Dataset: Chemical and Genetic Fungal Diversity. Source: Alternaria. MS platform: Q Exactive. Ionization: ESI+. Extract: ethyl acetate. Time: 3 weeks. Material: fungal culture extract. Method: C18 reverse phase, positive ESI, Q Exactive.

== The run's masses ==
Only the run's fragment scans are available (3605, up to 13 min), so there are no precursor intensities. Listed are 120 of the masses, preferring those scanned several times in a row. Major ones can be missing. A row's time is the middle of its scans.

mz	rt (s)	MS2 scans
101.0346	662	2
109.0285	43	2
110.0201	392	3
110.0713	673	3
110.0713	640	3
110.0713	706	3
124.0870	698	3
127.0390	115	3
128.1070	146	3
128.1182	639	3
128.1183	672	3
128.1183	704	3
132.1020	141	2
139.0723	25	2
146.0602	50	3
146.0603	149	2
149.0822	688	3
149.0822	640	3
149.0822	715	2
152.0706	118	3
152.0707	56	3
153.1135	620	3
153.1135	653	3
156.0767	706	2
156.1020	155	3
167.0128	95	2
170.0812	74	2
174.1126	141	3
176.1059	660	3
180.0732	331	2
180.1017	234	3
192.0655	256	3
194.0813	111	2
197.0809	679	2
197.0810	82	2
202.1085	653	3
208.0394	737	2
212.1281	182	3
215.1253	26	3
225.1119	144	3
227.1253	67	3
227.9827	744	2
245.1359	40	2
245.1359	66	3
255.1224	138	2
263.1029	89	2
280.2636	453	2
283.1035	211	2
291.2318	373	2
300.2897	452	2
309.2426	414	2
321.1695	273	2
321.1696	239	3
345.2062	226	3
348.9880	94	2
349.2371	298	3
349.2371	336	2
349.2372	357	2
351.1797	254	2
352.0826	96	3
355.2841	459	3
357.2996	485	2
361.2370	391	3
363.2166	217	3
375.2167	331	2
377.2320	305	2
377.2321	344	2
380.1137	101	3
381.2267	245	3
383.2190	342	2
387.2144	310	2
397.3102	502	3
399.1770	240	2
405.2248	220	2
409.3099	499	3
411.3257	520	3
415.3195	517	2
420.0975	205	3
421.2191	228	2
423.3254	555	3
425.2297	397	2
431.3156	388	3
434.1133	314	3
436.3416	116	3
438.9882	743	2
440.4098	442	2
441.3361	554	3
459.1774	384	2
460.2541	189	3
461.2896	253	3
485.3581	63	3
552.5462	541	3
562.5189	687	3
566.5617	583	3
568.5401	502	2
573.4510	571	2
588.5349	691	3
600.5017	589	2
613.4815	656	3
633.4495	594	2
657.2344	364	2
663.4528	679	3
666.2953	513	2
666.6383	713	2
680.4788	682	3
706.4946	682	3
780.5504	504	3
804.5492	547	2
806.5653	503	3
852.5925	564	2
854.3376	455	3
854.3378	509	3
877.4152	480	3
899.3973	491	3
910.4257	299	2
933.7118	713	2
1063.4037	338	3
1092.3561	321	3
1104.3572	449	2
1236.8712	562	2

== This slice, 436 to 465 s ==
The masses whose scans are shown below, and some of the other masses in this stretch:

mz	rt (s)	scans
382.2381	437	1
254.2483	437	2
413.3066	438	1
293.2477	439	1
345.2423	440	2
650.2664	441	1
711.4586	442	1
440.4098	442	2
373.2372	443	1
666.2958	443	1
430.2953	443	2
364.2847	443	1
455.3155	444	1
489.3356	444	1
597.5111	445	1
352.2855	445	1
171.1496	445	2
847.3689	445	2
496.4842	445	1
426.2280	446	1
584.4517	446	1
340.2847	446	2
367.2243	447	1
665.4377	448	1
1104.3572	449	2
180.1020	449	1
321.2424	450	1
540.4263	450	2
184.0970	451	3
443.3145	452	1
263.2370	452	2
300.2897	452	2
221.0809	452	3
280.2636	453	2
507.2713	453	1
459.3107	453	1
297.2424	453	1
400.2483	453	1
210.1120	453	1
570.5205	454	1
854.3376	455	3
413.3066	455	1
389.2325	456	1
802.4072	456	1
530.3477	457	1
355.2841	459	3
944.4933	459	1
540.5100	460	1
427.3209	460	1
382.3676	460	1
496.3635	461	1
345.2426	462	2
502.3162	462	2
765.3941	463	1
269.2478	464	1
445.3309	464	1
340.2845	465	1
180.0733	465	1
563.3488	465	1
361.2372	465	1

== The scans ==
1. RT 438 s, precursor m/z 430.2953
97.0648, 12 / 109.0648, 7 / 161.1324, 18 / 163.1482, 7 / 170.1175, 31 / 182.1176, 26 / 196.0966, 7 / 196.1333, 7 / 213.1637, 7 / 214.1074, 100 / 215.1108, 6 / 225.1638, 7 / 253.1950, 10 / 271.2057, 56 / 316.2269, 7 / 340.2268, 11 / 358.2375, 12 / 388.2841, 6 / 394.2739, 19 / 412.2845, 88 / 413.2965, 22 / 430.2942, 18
Level 3: C26H39NO4 | [M+H]+ | CCC(C)c1c(O)c(C(=O)C2C3C(C)CC(C)CC3C=CC2C2(C)OC2C)c(O)n1C or isomer.
Peak formulas, by exact mass:
- m/z 430.2942 C26H40NO4+ precursor
- m/z 412.2845 C26H38NO3+
- m/z 394.2739 C26H36NO2+
- m/z 388.2841 C24H38NO3+
- m/z 358.2375 C22H32NO3+
- m/z 340.2268 C22H30NO2+
- m/z 316.2269 C20H30NO2+
- m/z 225.1638 C17H21+
- m/z 214.1074 C10H16NO4+
- m/z 213.1637 C16H21+
- m/z 196.1333 C11H18NO2+
- m/z 196.0966 C10H14NO3+
- m/z 182.1176 C10H16NO2+
- m/z 170.1175 C9H16NO2+
- m/z 163.1482 C12H19+
- m/z 161.1324 C12H17+
- m/z 97.0648 C6H9O+

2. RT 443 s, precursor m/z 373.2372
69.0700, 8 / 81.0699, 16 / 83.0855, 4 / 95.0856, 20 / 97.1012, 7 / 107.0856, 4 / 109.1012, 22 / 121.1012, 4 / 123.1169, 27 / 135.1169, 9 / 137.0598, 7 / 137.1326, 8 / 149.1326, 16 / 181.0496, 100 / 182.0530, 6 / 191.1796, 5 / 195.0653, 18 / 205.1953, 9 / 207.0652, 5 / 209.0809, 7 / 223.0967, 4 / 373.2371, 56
Composition C23H33O4+; not identified further.
Peak formulas, by exact mass:
- m/z 373.2371 C23H33O4+ precursor
- m/z 223.0967 C12H15O4+
- m/z 209.0809 C11H13O4+
- m/z 207.0652 C11H11O4+
- m/z 205.1953 C15H25+
- m/z 195.0653 C10H11O4+
- m/z 191.1796 C14H23+
- m/z 181.0496 C9H9O4+
- m/z 149.1326 C11H17+
- m/z 137.1326 C10H17+
- m/z 137.0598 C8H9O2+
- m/z 135.1169 C10H15+
- m/z 123.1169 C9H15+
- m/z 109.1012 C8H13+
- m/z 97.1012 C7H13+
- m/z 95.0856 C7H11+
- m/z 81.0699 C6H9+
- m/z 69.0700 C5H9+

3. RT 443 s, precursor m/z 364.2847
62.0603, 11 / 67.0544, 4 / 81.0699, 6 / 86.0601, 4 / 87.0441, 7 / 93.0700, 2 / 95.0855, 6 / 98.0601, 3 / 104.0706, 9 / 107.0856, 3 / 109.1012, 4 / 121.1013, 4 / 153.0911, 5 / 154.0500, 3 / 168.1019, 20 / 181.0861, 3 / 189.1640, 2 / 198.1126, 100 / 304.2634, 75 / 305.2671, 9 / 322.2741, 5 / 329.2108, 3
Composition C22H38NO3+; not identified further.
Peak formulas, by exact mass:
- m/z 322.2741 C20H36NO2+
- m/z 304.2634 C20H34NO+
- m/z 198.1126 C10H16NO3+
- m/z 168.1019 C9H14NO2+
- m/z 153.0911 C9H13O2+
- m/z 109.1012 C8H13+
- m/z 104.0706 C4H10NO2+
- m/z 95.0855 C7H11+
- m/z 87.0441 C4H7O2+
- m/z 81.0699 C6H9+
- m/z 62.0603 C2H8NO+
Chance of each structure for C22H37NO3 [M+H]+:
- CCC=CCC=CCC=CCCCCCCCC(=O)NCCOC(C)=O (in silico) (0.10)
- none of these (0.90)

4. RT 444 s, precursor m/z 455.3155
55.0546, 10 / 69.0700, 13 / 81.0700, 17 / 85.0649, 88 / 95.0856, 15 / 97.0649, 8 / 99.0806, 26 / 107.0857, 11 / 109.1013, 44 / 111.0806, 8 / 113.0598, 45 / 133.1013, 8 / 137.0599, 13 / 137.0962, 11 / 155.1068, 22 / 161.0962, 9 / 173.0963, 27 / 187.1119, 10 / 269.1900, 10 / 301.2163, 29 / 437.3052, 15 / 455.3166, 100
Best ion formula, uncertain: C29H43O4+.
Peak formulas, by exact mass:
- m/z 455.3166 C29H43O4+ precursor
- m/z 437.3052 C29H41O3+
- m/z 301.2163 C20H29O2+
- m/z 269.1900 C19H25O+
- m/z 187.1119 C13H15O+
- m/z 173.0963 C12H13O+
- m/z 161.0962 C11H13O+
- m/z 155.1068 C9H15O2+
- m/z 137.0962 C9H13O+
- m/z 137.0599 C8H9O2+
- m/z 133.1013 C10H13+
- m/z 113.0598 C6H9O2+
- m/z 111.0806 C7H11O+
- m/z 109.1013 C8H13+
- m/z 107.0857 C8H11+
- m/z 99.0806 C6H11O+
- m/z 97.0649 C6H9O+
- m/z 95.0856 C7H11+
- m/z 85.0649 C5H9O+
- m/z 81.0700 C6H9+
- m/z 69.0700 C5H9+
- m/z 55.0546 C4H7+

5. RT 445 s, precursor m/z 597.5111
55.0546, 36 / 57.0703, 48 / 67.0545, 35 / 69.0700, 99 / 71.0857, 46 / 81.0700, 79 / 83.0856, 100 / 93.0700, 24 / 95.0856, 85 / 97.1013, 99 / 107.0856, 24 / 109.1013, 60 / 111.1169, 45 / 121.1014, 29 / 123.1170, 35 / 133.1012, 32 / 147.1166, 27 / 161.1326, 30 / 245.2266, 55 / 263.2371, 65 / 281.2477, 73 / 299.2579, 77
Composition C36H69O6+; not identified further.
Peak formulas, by exact mass:
- m/z 299.2579 C18H35O3+
- m/z 281.2477 C18H33O2+
- m/z 263.2371 C18H31O+
- m/z 245.2266 C18H29+
- m/z 161.1326 C12H17+
- m/z 147.1166 C11H15+
- m/z 133.1012 C10H13+
- m/z 123.1170 C9H15+
- m/z 111.1169 C8H15+
- m/z 109.1013 C8H13+
- m/z 107.0856 C8H11+
- m/z 97.1013 C7H13+
- m/z 95.0856 C7H11+
- m/z 93.0700 C7H9+
- m/z 83.0856 C6H11+
- m/z 81.0700 C6H9+
- m/z 71.0857 C5H11+
- m/z 69.0700 C5H9+
- m/z 67.0545 C5H7+
- m/z 57.0703 C4H9+
- m/z 55.0546 C4H7+

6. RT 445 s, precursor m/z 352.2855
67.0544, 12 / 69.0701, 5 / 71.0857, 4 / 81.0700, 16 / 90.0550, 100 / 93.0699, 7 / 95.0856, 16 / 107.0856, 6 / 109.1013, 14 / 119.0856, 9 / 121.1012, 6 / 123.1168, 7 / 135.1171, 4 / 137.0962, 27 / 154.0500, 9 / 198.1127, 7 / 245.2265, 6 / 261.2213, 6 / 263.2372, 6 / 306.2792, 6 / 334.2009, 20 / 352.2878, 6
Tentative: FA 18:2 amide of alanine (C21H37NO3, [M+H]+).
Peak formulas, by exact mass:
- m/z 352.2878 C21H38NO3+ precursor
- m/z 263.2372 C18H31O+
- m/z 245.2265 C18H29+
- m/z 135.1171 C10H15+
- m/z 123.1168 C9H15+
- m/z 119.0856 C9H11+
- m/z 109.1013 C8H13+
- m/z 107.0856 C8H11+
- m/z 95.0856 C7H11+
- m/z 93.0699 C7H9+
- m/z 90.0550 C3H8NO2+
- m/z 81.0700 C6H9+
- m/z 71.0857 C5H11+
- m/z 69.0701 C5H9+
- m/z 67.0544 C5H7+

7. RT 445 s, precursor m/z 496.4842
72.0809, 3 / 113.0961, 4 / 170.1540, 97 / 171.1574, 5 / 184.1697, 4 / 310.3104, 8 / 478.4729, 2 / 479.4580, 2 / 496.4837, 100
Ion C30H62N3O2+, likely [M+H]+ of C30H61N3O2; structure open.
Peak formulas, by exact mass:
- m/z 496.4837 C30H62N3O2+ precursor
- m/z 310.3104 C20H40NO+
- m/z 184.1697 C11H22NO+
- m/z 170.1540 C10H20NO+
- m/z 113.0961 C7H13O+
Chance of each structure for C30H61N3O2 [M+H]+:
- CCCCCCCCCCCCCCCC(=O)NCCCCNCCCNC(=O)CCCCCC (in silico) (0.11)
- none of these (0.89)

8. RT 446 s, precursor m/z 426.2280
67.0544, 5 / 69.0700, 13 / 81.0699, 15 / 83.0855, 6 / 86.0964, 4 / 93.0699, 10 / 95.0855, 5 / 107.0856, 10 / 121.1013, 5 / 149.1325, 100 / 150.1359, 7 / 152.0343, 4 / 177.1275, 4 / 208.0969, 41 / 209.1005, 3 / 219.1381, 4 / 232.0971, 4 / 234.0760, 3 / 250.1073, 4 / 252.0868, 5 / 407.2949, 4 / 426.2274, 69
Composition C25H32NO5+; not identified further.
Peak formulas, by exact mass:
- m/z 426.2274 C25H32NO5+ precursor
- m/z 252.0868 C12H14NO5+
- m/z 250.1073 C13H16NO4+
- m/z 232.0971 C13H14NO3+
- m/z 219.1381 C14H19O2+
- m/z 208.0969 C11H14NO3+
- m/z 152.0343 C7H6NO3+
- m/z 149.1325 C11H17+
- m/z 107.0856 C8H11+
- m/z 95.0855 C7H11+
- m/z 93.0699 C7H9+
- m/z 83.0855 C6H11+
- m/z 81.0699 C6H9+
- m/z 69.0700 C5H9+
- m/z 67.0544 C5H7+

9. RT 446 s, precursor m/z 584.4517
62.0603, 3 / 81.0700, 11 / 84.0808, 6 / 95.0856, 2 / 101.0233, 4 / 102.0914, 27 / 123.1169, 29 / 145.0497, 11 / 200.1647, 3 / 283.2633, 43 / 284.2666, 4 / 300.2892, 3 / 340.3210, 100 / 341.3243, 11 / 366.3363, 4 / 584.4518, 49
Ion C33H62NO7+, likely [M+H]+ of C33H61NO7; structure open. Class: Fatty Acyls.
Peak formulas, by exact mass:
- m/z 584.4518 C33H62NO7+ precursor
- m/z 366.3363 C23H44NO2+
- m/z 340.3210 C21H42NO2+
- m/z 283.2633 C18H35O2+
- m/z 145.0497 C6H9O4+
- m/z 123.1169 C9H15+
- m/z 102.0914 C5H12NO+
- m/z 84.0808 C5H10N+
- m/z 81.0700 C6H9+
Chance of each structure for C33H61NO7 [M+H]+:
- CCCCCCCCCCCCCCCC(=O)OCCN1C(C)(C)CC(OC(=O)CCC(=O)OCCO)CC1(C)C (in silico) (0.19)
- none of these (0.81)

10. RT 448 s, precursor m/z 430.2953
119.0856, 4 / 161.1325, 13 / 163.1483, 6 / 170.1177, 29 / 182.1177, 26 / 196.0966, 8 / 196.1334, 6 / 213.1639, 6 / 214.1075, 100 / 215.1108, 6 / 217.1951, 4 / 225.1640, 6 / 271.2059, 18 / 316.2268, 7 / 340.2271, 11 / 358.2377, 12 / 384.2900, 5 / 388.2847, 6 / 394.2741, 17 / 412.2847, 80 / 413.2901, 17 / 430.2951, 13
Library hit: CC(CC)c1c(O)c(C(=O)C2C3C(C)CC(C)CC3C=CC2C2(C)OC2C)c(O)n1C; C26H39NO4; [M+H]+.
Peak formulas, by exact mass:
- m/z 430.2951 C26H40NO4+ precursor
- m/z 412.2847 C26H38NO3+
- m/z 394.2741 C26H36NO2+
- m/z 388.2847 C24H38NO3+
- m/z 384.2900 C25H38NO2+
- m/z 358.2377 C22H32NO3+ (piece *C1C=CC2CC(C)CC(C)C2C1C(=O)c1c(O)c(C(C)CC)n(C)c1O)
- m/z 340.2271 C22H30NO2+
- m/z 316.2268 C20H30NO2+
- m/z 225.1640 C17H21+
- m/z 217.1951 C16H25+
- m/z 214.1075 C10H16NO4+
- m/z 213.1639 C16H21+
- m/z 196.1334 C11H18NO2+
- m/z 196.0966 C10H14NO3+ (piece *C(=O)c1c(O)c(C(C)CC)n(C)c1O)
- m/z 182.1177 C10H16NO2+
- m/z 170.1177 C9H16NO2+ (piece *c1c(O)c(C(C)CC)n(C)c1O)
- m/z 163.1483 C12H19+
- m/z 161.1325 C12H17+
- m/z 119.0856 C9H11+

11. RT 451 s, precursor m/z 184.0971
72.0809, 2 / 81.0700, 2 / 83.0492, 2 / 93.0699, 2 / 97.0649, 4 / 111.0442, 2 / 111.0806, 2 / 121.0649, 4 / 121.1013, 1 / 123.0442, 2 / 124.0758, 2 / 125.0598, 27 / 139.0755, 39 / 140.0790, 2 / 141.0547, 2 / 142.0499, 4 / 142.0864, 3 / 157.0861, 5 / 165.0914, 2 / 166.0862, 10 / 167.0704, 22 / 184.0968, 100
Ion C9H14NO3+, likely [M+H]+ of C9H13NO3; structure open.
Peak formulas, by exact mass:
- m/z 184.0968 C9H14NO3+ precursor
- m/z 167.0704 C9H11O3+
- m/z 166.0862 C9H12NO2+
- m/z 157.0861 C8H13O3+
- m/z 142.0864 C7H12NO2+
- m/z 142.0499 C6H8NO3+
- m/z 141.0547 C7H9O3+
- m/z 139.0755 C8H11O2+
- m/z 125.0598 C7H9O2+
- m/z 124.0758 C7H10NO+
- m/z 123.0442 C7H7O2+
- m/z 121.0649 C8H9O+
- m/z 111.0806 C7H11O+
- m/z 111.0442 C6H7O2+
- m/z 97.0649 C6H9O+
- m/z 93.0699 C7H9+
- m/z 83.0492 C5H7O+
- m/z 81.0700 C6H9+
- m/z 72.0809 C4H10N+
Chance of each structure for C9H13NO3 [M+H]+:
- 3-Aipta, CC(=O)C1=C(O)C(C(C)C)NC1=O (0.15)
- none of these (0.85)

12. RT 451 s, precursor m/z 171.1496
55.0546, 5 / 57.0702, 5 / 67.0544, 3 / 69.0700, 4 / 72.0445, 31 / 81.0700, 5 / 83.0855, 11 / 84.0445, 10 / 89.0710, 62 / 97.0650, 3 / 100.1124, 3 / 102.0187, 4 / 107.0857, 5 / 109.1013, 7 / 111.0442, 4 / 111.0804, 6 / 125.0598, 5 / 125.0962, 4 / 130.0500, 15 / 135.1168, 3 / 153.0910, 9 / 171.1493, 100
Ion C9H19N2O+, likely [M+H]+ of C9H18N2O; structure open.
Peak formulas, by exact mass:
- m/z 171.1493 C9H19N2O+ precursor
- m/z 125.0962 C8H13O+
- m/z 111.0804 C7H11O+
- m/z 109.1013 C8H13+
- m/z 107.0857 C8H11+
- m/z 100.1124 C6H14N+
- m/z 97.0650 C6H9O+
- m/z 89.0710 C3H9N2O+
- m/z 84.0445 C4H6NO+
- m/z 83.0855 C6H11+
- m/z 81.0700 C6H9+
- m/z 72.0445 C3H6NO+
- m/z 69.0700 C5H9+
- m/z 67.0544 C5H7+
- m/z 57.0702 C4H9+
- m/z 55.0546 C4H7+
Chance of each structure for C9H18N2O [M+H]+:
- 3-Cyclohexyl-1,1-dimethylurea, CN(C)C(=O)NC1CCCCC1 (0.14)
- none of these (0.86)

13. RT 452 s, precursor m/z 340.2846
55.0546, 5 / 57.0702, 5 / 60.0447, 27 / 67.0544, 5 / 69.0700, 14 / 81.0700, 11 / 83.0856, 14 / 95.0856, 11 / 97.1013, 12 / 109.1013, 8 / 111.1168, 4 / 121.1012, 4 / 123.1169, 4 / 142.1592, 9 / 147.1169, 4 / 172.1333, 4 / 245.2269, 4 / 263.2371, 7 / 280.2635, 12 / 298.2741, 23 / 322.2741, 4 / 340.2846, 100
Ion C20H38NO3+, likely [M+H]+ of C20H37NO3; structure open.
Peak formulas, by exact mass:
- m/z 340.2846 C20H38NO3+ precursor
- m/z 322.2741 C20H36NO2+
- m/z 298.2741 C18H36NO2+
- m/z 280.2635 C18H34NO+
- m/z 263.2371 C18H31O+
- m/z 245.2269 C18H29+
- m/z 172.1333 C9H18NO2+
- m/z 147.1169 C11H15+
- m/z 142.1592 C9H20N+
- m/z 123.1169 C9H15+
- m/z 111.1168 C8H15+
- m/z 109.1013 C8H13+
- m/z 97.1013 C7H13+
- m/z 95.0856 C7H11+
- m/z 83.0856 C6H11+
- m/z 81.0700 C6H9+
- m/z 69.0700 C5H9+
- m/z 67.0544 C5H7+
- m/z 60.0447 C2H6NO+
- m/z 57.0702 C4H9+
- m/z 55.0546 C4H7+

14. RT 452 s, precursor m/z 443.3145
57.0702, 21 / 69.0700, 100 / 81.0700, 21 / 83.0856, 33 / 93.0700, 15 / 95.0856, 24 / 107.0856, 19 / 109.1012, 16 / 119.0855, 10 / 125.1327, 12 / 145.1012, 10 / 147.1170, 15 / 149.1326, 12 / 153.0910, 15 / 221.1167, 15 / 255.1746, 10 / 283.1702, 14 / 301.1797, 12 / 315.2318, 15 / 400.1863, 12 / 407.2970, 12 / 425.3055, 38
Composition C28H43O4+; not identified further.
Peak formulas, by exact mass:
- m/z 425.3055 C28H41O3+
- m/z 315.2318 C21H31O2+
- m/z 301.1797 C19H25O3+
- m/z 283.1702 C19H23O2+
- m/z 255.1746 C18H23O+
- m/z 221.1167 C13H17O3+
- m/z 153.0910 C9H13O2+
- m/z 149.1326 C11H17+
- m/z 147.1170 C11H15+
- m/z 145.1012 C11H13+
- m/z 125.1327 C9H17+
- m/z 119.0855 C9H11+
- m/z 109.1012 C8H13+
- m/z 107.0856 C8H11+
- m/z 95.0856 C7H11+
- m/z 93.0700 C7H9+
- m/z 83.0856 C6H11+
- m/z 81.0700 C6H9+
- m/z 69.0700 C5H9+
- m/z 57.0702 C4H9+

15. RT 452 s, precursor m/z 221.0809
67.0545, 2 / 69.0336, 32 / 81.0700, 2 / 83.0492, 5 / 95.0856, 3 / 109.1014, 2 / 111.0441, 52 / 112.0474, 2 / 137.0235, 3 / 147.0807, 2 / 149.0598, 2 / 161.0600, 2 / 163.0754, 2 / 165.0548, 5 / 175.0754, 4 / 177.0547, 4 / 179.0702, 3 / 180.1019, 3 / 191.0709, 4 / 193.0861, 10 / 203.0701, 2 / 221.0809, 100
Composition C12H13O4+; not identified further.
Peak formulas, by exact mass:
- m/z 221.0809 C12H13O4+ precursor
- m/z 203.0701 C12H11O3+
- m/z 193.0861 C11H13O3+
- m/z 191.0709 C11H11O3+
- m/z 179.0702 C10H11O3+
- m/z 177.0547 C10H9O3+
- m/z 175.0754 C11H11O2+
- m/z 165.0548 C9H9O3+
- m/z 137.0235 C7H5O3+
- m/z 111.0441 C6H7O2+
- m/z 83.0492 C5H7O+
- m/z 81.0700 C6H9+
- m/z 69.0336 C4H5O+

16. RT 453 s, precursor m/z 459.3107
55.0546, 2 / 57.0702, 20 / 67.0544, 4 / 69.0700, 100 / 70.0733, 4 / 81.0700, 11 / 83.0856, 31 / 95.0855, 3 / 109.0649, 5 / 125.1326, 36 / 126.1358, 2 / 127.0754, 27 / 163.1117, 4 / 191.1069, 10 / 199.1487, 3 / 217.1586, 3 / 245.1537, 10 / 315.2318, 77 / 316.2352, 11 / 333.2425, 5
Composition C28H43O5+; not identified further.
Peak formulas, by exact mass:
- m/z 333.2425 C21H33O3+
- m/z 315.2318 C21H31O2+
- m/z 245.1537 C16H21O2+
- m/z 191.1069 C12H15O2+
- m/z 127.0754 C7H11O2+
- m/z 125.1326 C9H17+
- m/z 109.0649 C7H9O+
- m/z 83.0856 C6H11+
- m/z 81.0700 C6H9+
- m/z 69.0700 C5H9+
- m/z 57.0702 C4H9+

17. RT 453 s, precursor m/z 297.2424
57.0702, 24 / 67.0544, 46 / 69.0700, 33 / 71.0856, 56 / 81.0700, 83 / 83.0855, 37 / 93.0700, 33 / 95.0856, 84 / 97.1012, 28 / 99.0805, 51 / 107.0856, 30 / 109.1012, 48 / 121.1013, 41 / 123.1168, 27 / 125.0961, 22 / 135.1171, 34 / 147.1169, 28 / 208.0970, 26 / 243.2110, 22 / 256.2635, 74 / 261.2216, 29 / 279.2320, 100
Composition C18H33O3+; not identified further.
Peak formulas, by exact mass:
- m/z 279.2320 C18H31O2+
- m/z 261.2216 C18H29O+
- m/z 243.2110 C18H27+
- m/z 147.1169 C11H15+
- m/z 135.1171 C10H15+
- m/z 125.0961 C8H13O+
- m/z 123.1168 C9H15+
- m/z 109.1012 C8H13+
- m/z 107.0856 C8H11+
- m/z 99.0805 C6H11O+
- m/z 97.1012 C7H13+
- m/z 95.0856 C7H11+
- m/z 93.0700 C7H9+
- m/z 83.0855 C6H11+
- m/z 81.0700 C6H9+
- m/z 71.0856 C5H11+
- m/z 69.0700 C5H9+
- m/z 67.0544 C5H7+
- m/z 57.0702 C4H9+

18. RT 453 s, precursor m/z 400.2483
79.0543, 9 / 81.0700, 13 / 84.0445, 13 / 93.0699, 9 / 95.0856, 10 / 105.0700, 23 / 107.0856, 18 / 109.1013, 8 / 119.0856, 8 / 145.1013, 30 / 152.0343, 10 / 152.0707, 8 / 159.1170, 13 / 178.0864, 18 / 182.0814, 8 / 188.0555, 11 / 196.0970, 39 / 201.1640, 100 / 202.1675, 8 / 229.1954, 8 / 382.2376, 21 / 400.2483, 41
Altersetin, C24H33NO4, [M+H]+, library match (level 2). SMILES CC=CC=CC1C=CC2CC(C)CCC2C1(C)C(O)=C1C(=O)C(C(C)O)N=C1O Alternative with the same formula: CC=CC=CC1C=CC2CC(C)CCC2C1(C)C(=O)c1c(O)[nH]c(C(C)O)c1O.
Peak formulas, by exact mass:
- m/z 400.2483 C24H34NO4+ precursor
- m/z 382.2376 C24H32NO3+
- m/z 201.1640 C15H21+
- m/z 196.0970 C10H14NO3+
- m/z 182.0814 C9H12NO3+
- m/z 178.0864 C10H12NO2+
- m/z 159.1170 C12H15+
- m/z 152.0707 C8H10NO2+
- m/z 152.0343 C7H6NO3+
- m/z 145.1013 C11H13+
- m/z 119.0856 C9H11+
- m/z 109.1013 C8H13+
- m/z 107.0856 C8H11+
- m/z 105.0700 C8H9+
- m/z 95.0856 C7H11+
- m/z 93.0699 C7H9+
- m/z 84.0445 C4H6NO+
- m/z 81.0700 C6H9+
- m/z 79.0543 C6H7+

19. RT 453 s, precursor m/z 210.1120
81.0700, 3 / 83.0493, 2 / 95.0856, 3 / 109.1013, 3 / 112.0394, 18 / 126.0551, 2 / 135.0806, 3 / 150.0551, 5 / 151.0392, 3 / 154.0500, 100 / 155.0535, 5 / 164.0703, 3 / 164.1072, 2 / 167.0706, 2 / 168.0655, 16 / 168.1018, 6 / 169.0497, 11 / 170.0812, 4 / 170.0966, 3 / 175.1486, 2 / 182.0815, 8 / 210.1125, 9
Composition C11H16NO3+; not identified further.
Peak formulas, by exact mass:
- m/z 210.1125 C11H16NO3+ precursor
- m/z 182.0815 C9H12NO3+
- m/z 168.1018 C9H14NO2+
- m/z 168.0655 C8H10NO3+
- m/z 154.0500 C7H8NO3+
- m/z 150.0551 C8H8NO2+
- m/z 112.0394 C5H6NO2+

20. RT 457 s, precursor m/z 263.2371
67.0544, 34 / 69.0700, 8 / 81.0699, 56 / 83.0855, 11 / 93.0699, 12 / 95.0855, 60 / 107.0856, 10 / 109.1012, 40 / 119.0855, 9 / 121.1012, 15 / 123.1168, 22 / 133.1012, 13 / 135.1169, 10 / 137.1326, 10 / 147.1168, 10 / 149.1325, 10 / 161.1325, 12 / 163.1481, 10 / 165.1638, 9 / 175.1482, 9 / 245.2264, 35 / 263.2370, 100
Composition C18H31O+; not identified further. May be an in-source fragment.
Peak formulas, by exact mass:
- m/z 263.2370 C18H31O+ precursor
- m/z 245.2264 C18H29+
- m/z 175.1482 C13H19+
- m/z 165.1638 C12H21+
- m/z 163.1481 C12H19+
- m/z 161.1325 C12H17+
- m/z 149.1325 C11H17+
- m/z 147.1168 C11H15+
- m/z 137.1326 C10H17+
- m/z 135.1169 C10H15+
- m/z 133.1012 C10H13+
- m/z 123.1168 C9H15+
- m/z 119.0855 C9H11+
- m/z 109.1012 C8H13+
- m/z 107.0856 C8H11+
- m/z 95.0855 C7H11+
- m/z 93.0699 C7H9+
- m/z 83.0855 C6H11+
- m/z 81.0699 C6H9+
- m/z 69.0700 C5H9+
- m/z 67.0544 C5H7+

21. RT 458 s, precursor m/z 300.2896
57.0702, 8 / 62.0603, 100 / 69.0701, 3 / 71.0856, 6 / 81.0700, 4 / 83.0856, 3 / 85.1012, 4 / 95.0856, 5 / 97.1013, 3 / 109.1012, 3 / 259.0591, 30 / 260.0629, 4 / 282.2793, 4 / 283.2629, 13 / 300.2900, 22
C18H37NO2, seen as [M+H]+. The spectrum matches Palmitoylethanolamide, C(CO)NC(=O)CCCCCCCCCCCCCCC (MSI level 2). Shorthand NAE 16:0. The spectrum does not place double bonds or branches.
Peak formulas, by exact mass:
- m/z 300.2900 C18H38NO2+ precursor
- m/z 283.2629 C18H35O2+
- m/z 282.2793 C18H36NO+
- m/z 109.1012 C8H13+
- m/z 97.1013 C7H13+
- m/z 95.0856 C7H11+
- m/z 85.1012 C6H13+
- m/z 83.0856 C6H11+
- m/z 81.0700 C6H9+
- m/z 71.0856 C5H11+
- m/z 69.0701 C5H9+
- m/z 62.0603 C2H8NO+
- m/z 57.0702 C4H9+

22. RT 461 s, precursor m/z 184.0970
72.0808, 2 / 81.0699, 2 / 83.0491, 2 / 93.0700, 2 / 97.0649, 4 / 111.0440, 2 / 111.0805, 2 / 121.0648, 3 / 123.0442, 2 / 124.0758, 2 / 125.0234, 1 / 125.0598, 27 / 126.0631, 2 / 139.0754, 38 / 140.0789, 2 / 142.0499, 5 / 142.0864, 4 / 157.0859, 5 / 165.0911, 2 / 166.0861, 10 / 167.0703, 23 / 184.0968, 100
Ion C9H14NO3+, likely [M+H]+ of C9H13NO3; structure open.
Peak formulas, by exact mass:
- m/z 184.0968 C9H14NO3+ precursor
- m/z 167.0703 C9H11O3+
- m/z 166.0861 C9H12NO2+
- m/z 157.0859 C8H13O3+
- m/z 142.0864 C7H12NO2+
- m/z 142.0499 C6H8NO3+
- m/z 139.0754 C8H11O2+
- m/z 125.0598 C7H9O2+
- m/z 124.0758 C7H10NO+
- m/z 123.0442 C7H7O2+
- m/z 121.0648 C8H9O+
- m/z 111.0805 C7H11O+
- m/z 111.0440 C6H7O2+
- m/z 97.0649 C6H9O+
- m/z 93.0700 C7H9+
- m/z 83.0491 C5H7O+
- m/z 81.0699 C6H9+
- m/z 72.0808 C4H10N+
Chance of each structure for C9H13NO3 [M+H]+:
- 3-Aipta, CC(=O)C1=C(O)C(C(C)C)NC1=O (0.15)
- none of these (0.85)

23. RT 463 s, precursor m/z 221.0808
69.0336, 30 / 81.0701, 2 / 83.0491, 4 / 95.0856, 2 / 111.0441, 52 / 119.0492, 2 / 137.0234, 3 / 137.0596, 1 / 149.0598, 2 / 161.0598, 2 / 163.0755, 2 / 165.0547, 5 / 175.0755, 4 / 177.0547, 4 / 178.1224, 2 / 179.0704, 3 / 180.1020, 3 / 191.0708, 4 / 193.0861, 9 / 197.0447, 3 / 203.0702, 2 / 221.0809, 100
Composition C12H13O4+; not identified further.
Peak formulas, by exact mass:
- m/z 221.0809 C12H13O4+ precursor
- m/z 193.0861 C11H13O3+
- m/z 191.0708 C11H11O3+
- m/z 179.0704 C10H11O3+
- m/z 177.0547 C10H9O3+
- m/z 175.0755 C11H11O2+
- m/z 165.0547 C9H9O3+
- m/z 137.0234 C7H5O3+
- m/z 111.0441 C6H7O2+
- m/z 83.0491 C5H7O+
- m/z 69.0336 C4H5O+

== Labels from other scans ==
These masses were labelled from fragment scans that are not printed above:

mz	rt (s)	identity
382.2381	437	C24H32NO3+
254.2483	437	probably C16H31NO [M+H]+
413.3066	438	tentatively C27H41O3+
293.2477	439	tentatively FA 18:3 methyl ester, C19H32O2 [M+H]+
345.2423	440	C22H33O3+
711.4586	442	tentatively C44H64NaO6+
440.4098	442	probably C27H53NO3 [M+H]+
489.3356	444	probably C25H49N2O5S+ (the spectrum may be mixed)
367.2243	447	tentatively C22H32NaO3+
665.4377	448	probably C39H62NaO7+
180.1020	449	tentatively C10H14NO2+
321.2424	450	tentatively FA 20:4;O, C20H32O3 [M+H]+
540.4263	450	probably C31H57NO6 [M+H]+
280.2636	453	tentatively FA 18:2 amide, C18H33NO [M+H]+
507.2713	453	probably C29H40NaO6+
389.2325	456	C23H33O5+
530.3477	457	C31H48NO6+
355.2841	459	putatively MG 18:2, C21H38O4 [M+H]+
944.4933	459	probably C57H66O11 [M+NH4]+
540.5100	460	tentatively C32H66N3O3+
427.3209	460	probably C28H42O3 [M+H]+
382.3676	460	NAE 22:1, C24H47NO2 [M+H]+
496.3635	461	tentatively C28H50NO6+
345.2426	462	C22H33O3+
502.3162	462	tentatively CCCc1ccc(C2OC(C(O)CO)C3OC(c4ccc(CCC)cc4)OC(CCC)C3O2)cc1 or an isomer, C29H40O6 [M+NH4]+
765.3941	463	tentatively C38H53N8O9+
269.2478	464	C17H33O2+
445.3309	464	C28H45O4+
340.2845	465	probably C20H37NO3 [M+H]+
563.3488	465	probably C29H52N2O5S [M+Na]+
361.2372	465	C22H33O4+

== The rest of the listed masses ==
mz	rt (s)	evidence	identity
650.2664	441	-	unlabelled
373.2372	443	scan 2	C23H33O4+
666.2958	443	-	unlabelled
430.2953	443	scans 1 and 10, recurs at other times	putatively CCC(C)c1c(O)c(C(=O)C2C3C(C)CC(C)CC3C=CC2C2(C)OC2C)c(O)n1C, C26H39NO4 [M+H]+ (perhaps background, or a peak's tail)
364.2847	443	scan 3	C22H38NO3+
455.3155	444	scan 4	tentatively C29H43O4+
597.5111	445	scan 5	C36H69O6+
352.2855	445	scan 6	tentatively FA 18:2 amide of alanine or an isomer, C21H37NO3 [M+H]+
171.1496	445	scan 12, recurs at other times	probably C9H18N2O [M+H]+ (perhaps background, or a peak's tail)
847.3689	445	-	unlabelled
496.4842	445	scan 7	probably C30H61N3O2 [M+H]+
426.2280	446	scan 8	C25H32NO5+
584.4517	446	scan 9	probably C33H61NO7 [M+H]+
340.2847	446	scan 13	probably C20H37NO3 [M+H]+
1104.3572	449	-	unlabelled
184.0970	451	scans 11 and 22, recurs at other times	probably C9H13NO3 [M+H]+ (perhaps background, or a peak's tail)
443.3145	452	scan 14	C28H43O4+
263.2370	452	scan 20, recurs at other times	C18H31O+ (perhaps background, or a peak's tail)
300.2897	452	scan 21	putatively Palmitoylethanolamide or an isomer, C18H37NO2 [M+H]+
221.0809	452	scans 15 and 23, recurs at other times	C12H13O4+ (perhaps background, or a peak's tail)
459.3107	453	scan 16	C28H43O5+
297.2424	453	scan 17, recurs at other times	C18H33O3+ (perhaps background, or a peak's tail)
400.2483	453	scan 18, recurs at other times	putatively Altersetin or an isomer, C24H33NO4 [M+H]+ (perhaps background, or a peak's tail)
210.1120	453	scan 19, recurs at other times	C11H16NO3+ (perhaps background, or a peak's tail)
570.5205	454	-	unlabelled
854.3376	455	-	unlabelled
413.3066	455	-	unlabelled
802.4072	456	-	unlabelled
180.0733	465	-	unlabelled